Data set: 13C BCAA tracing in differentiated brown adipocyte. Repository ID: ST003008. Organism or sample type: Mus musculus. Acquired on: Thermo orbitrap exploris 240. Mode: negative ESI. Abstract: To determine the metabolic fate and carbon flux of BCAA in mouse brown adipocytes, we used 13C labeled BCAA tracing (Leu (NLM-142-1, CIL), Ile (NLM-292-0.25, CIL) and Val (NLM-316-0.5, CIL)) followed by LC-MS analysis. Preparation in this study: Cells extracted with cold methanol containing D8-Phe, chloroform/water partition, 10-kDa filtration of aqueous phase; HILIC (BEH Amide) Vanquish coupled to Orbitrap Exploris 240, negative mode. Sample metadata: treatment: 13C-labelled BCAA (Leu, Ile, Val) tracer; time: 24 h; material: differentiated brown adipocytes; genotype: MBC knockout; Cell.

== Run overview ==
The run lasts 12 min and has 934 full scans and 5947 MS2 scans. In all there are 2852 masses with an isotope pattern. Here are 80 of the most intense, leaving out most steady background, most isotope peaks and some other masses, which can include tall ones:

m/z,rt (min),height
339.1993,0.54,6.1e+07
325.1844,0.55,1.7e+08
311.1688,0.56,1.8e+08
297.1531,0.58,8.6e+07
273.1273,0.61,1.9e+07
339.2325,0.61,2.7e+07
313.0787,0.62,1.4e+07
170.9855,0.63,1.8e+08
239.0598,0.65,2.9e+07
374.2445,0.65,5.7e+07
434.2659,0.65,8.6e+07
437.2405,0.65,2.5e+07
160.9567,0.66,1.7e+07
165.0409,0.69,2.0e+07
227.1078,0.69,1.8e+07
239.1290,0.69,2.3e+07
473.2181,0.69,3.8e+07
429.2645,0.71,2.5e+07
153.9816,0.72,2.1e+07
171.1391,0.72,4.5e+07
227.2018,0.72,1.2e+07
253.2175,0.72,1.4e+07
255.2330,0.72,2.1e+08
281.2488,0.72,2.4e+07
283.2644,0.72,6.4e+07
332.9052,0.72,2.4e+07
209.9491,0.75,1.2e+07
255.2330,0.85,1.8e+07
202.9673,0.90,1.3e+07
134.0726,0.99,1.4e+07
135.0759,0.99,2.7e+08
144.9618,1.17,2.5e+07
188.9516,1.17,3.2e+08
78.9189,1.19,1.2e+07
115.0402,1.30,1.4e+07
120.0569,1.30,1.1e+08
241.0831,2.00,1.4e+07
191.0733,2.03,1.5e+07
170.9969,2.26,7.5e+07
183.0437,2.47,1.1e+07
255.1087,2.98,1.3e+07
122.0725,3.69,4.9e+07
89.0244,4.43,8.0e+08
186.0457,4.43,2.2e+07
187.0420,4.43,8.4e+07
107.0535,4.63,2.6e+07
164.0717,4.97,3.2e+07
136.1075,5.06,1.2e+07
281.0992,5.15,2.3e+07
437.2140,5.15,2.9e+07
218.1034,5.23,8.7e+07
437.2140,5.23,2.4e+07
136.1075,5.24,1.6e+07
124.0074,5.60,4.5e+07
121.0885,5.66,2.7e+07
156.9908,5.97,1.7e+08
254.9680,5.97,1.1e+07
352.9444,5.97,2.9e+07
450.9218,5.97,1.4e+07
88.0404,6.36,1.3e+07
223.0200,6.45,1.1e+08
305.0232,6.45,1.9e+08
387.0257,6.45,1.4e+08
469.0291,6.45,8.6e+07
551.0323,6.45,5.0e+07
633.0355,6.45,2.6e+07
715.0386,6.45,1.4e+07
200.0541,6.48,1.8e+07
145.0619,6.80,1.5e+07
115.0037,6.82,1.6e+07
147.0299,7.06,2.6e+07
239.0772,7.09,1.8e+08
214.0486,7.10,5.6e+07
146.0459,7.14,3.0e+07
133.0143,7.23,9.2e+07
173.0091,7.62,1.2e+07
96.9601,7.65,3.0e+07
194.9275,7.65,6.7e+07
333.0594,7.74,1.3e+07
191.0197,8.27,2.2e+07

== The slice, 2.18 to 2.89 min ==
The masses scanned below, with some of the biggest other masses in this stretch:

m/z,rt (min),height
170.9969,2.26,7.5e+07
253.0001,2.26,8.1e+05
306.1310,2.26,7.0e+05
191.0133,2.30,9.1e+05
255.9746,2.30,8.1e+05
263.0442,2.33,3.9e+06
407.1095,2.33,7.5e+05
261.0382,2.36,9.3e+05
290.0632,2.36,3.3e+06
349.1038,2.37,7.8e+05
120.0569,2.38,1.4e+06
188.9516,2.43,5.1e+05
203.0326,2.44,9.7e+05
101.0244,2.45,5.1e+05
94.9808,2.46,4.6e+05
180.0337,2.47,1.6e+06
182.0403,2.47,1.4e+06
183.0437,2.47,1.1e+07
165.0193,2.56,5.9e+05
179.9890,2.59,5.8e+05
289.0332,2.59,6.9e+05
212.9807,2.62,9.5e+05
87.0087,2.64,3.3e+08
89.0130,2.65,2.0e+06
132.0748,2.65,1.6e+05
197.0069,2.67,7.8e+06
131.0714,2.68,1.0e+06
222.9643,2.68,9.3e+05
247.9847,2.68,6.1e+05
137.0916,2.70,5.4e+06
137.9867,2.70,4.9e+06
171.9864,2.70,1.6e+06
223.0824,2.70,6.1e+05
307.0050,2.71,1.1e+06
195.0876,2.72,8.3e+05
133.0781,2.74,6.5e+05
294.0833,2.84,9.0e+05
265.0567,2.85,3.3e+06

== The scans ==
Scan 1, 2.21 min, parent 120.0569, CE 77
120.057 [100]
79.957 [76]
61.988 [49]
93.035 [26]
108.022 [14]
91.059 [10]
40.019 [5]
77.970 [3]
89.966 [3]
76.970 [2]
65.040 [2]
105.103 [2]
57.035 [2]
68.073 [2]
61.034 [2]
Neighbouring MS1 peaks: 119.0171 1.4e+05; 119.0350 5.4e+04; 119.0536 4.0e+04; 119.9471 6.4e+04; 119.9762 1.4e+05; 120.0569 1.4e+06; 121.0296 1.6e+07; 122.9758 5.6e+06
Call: Small ions: 93.035 C6H5O-, 40.019 C2H2N-.

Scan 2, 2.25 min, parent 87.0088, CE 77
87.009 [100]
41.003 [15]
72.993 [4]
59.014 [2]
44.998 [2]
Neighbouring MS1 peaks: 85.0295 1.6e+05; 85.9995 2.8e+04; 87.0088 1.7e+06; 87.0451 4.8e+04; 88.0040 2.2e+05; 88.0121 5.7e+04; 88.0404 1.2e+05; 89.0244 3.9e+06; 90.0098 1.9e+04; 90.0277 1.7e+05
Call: Fragments: 72.993 C2HO3-, 59.014 C2H3O2-, 44.998 CHO2-, 41.003 C2HO-. Composition C3H3O3-; not identified further. Possibly formed in the source. Confidence 1.00.

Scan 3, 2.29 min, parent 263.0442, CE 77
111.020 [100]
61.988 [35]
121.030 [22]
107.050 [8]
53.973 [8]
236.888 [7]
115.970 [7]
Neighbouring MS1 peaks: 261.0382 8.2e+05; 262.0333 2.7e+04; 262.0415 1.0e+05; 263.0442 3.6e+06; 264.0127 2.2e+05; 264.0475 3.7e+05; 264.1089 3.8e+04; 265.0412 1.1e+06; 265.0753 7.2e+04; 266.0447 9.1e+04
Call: Assigned ions: 121.030 C7H5O2-, 111.020 C4H3N2O2-, 107.050 C7H7O-. Composition C9H12ClN2O5-; not identified further. Confidence 0.99. Likely class: Pyrimidine nucleosides.

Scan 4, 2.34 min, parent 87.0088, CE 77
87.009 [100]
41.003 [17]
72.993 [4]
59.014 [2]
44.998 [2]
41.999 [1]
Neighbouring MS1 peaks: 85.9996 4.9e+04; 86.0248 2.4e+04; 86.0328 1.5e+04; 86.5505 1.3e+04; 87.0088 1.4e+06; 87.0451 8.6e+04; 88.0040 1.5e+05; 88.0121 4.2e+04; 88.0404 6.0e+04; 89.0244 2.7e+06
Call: Assigned product ions: 72.993 C2HO3-, 59.014 C2H3O2-, 41.003 C2HO-. Composition C3H3O3-; not identified further. Possibly formed in the source. Confidence 1.00.

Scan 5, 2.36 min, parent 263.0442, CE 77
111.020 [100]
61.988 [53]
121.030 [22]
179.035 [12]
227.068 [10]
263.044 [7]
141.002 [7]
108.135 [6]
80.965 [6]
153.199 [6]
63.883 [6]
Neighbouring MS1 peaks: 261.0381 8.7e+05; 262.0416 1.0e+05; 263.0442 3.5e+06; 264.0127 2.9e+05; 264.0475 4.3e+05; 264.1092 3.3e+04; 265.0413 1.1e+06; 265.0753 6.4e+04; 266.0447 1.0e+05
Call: Peaks explained: 227.068 C9H11N2O5-, 179.035 C9H7O4-, 121.030 C7H5O2-, 111.020 C4H3N2O2-. Composition C9H12ClN2O5-; not identified further. Confidence 0.99. Likely class: Pyrimidine nucleosides.

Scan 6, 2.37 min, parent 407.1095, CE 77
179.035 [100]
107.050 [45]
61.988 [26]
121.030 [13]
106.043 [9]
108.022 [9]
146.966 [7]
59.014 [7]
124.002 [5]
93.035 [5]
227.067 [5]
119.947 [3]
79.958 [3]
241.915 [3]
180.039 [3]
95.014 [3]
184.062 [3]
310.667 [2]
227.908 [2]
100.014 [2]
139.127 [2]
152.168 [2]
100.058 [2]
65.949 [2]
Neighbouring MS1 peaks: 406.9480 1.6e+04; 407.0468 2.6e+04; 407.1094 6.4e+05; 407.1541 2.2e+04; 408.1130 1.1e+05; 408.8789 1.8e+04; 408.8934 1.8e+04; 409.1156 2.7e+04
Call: Assigned product ions: 227.067 C9H11N2O5-, 179.035 C9H7O4-, 121.030 C7H5O2-, 107.050 C7H7O-, 93.035 C6H5O-, 59.014 C2H3O2-. Formula only (level 4): ion C18H19N2O9-; adduct uncertain.

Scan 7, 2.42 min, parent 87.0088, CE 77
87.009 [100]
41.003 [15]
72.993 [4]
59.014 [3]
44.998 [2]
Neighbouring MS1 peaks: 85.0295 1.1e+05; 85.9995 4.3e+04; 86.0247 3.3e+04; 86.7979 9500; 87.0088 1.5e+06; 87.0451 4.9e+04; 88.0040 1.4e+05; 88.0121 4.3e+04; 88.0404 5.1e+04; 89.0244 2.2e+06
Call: Assigned ions: 72.993 C2HO3-, 59.014 C2H3O2-, 44.998 CHO2-, 41.003 C2HO-. Composition C3H3O3-; not identified further. Possibly formed in the source. Confidence 1.00.

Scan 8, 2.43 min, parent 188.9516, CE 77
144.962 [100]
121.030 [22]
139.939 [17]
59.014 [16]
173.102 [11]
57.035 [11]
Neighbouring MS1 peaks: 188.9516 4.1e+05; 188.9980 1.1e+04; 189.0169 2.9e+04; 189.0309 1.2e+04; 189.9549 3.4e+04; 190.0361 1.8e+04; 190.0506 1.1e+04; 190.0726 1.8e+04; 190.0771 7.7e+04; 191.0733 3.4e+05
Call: C7H3Cl2O2-; most likely C7H4Cl2O2 as [M-H]-. No structure assigned. Confidence 0.99. Likely class: Benzene and substituted derivatives.
Chance of each structure for C7H4Cl2O2 [M-H]-: 2,4-Dichlorobenzoic acid, O=C(O)c1ccc(Cl)cc1Cl (0.44) | 2,6-dichlorobenzoic acid, O=C(O)c1c(Cl)cccc1Cl (0.10) | 3,4-dichlorobenzoic acid, O=C(O)c1ccc(Cl)c(Cl)c1 (0.06) | 2,5-dichlorobenzoic acid, O=C(O)c1cc(Cl)ccc1Cl (0.05) | 2,3-dichlorobenzoic acid, O=C(O)c1cccc(Cl)c1Cl (0.04) | not listed (0.31)

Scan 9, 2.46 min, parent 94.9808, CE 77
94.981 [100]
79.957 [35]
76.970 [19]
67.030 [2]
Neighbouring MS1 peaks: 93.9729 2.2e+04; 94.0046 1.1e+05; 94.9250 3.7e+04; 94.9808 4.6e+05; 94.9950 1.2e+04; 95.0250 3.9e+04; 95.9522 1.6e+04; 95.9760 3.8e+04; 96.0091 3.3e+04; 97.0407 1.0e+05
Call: CH3O3S-; most likely CH4O3S as [M-H]-. No structure assigned. Confidence 0.99.
Chance of each structure for CH4O3S [M-H]-: Methanesulfonic acid, CS(=O)(=O)O (0.25) | O=[SH](O)=CO (0.03) | not listed (0.72)

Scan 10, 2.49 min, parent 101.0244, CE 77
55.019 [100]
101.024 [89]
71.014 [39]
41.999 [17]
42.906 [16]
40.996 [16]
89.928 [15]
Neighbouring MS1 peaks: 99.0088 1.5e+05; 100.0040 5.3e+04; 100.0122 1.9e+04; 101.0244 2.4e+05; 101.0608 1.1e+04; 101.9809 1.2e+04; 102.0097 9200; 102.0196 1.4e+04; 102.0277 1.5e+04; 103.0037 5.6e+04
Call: Fragment formulas: 71.014 C3H3O2-, 55.019 C3H3O-. Composition C4H5O3-; not identified further. Confidence 0.99.

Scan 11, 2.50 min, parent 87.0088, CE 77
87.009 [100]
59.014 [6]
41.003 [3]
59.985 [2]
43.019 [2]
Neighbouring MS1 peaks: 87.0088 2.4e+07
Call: Peaks explained: 59.014 C2H3O2-, 41.003 C2HO-. Composition C3H3O3-; not identified further. Possibly formed in the source. Confidence 1.00.

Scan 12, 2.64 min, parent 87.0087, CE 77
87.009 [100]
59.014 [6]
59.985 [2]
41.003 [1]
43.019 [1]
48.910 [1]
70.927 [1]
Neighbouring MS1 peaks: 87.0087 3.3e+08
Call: Composition C3H3O3-; not identified further. Confidence 1.00.

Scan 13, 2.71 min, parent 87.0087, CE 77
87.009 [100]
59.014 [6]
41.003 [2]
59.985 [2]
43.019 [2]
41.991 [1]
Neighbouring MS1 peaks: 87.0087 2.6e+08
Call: Assigned ions: 59.014 C2H3O2-, 41.003 C2HO-. Composition C3H3O3-; not identified further. Confidence 1.00.

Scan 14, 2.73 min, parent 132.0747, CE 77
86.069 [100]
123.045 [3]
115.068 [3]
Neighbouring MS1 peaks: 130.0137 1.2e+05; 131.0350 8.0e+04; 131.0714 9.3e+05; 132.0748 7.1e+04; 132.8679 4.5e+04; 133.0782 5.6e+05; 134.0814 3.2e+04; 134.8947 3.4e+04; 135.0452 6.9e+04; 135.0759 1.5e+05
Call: Losses from the precursor: CH2O2 to 86.069. Composition C6H11O3-; not identified further. What was isolated is the M+1 isotope of that ion.

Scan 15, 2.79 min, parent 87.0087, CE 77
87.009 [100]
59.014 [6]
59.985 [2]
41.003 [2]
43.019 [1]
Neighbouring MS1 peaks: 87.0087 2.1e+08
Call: Assigned ions: 59.014 C2H3O2-, 41.003 C2HO-. Composition C3H3O3-; not identified further. Confidence 1.00.

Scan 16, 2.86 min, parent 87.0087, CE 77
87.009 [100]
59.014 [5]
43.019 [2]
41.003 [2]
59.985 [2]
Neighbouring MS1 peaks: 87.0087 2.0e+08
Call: Peaks explained: 59.014 C2H3O2-, 43.019 C2H3O-, 41.003 C2HO-. Composition C3H3O3-; not identified further. Confidence 1.00.

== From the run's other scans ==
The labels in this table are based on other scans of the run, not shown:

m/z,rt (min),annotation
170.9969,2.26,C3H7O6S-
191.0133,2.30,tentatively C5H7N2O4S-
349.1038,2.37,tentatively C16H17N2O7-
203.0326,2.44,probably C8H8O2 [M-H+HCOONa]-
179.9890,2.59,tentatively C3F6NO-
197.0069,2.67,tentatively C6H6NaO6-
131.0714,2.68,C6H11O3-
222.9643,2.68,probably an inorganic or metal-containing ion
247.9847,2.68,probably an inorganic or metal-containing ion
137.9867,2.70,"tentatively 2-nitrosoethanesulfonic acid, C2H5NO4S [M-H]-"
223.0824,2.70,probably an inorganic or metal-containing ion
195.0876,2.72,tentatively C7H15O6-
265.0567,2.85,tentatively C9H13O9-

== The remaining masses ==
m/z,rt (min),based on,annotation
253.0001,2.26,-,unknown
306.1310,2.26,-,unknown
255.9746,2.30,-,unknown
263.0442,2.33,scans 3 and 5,C9H12ClN2O5-
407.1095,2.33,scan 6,C18H19N2O9-
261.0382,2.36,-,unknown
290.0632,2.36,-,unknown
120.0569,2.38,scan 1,unknown
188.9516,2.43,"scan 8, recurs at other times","probably C7H4Cl2O2 [M-H]- (perhaps background, or a peak's tail)"
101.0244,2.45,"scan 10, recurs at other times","C4H5O3- (perhaps background, or a peak's tail)"
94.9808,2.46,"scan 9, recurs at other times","probably CH4O3S [M-H]- (perhaps background, or a peak's tail)"
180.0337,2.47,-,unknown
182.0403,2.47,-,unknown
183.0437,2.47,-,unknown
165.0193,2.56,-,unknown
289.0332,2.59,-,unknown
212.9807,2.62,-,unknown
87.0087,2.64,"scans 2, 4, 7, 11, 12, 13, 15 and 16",C3H3O3-
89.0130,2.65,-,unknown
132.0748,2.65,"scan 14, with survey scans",probably an isotope peak of 131.0714
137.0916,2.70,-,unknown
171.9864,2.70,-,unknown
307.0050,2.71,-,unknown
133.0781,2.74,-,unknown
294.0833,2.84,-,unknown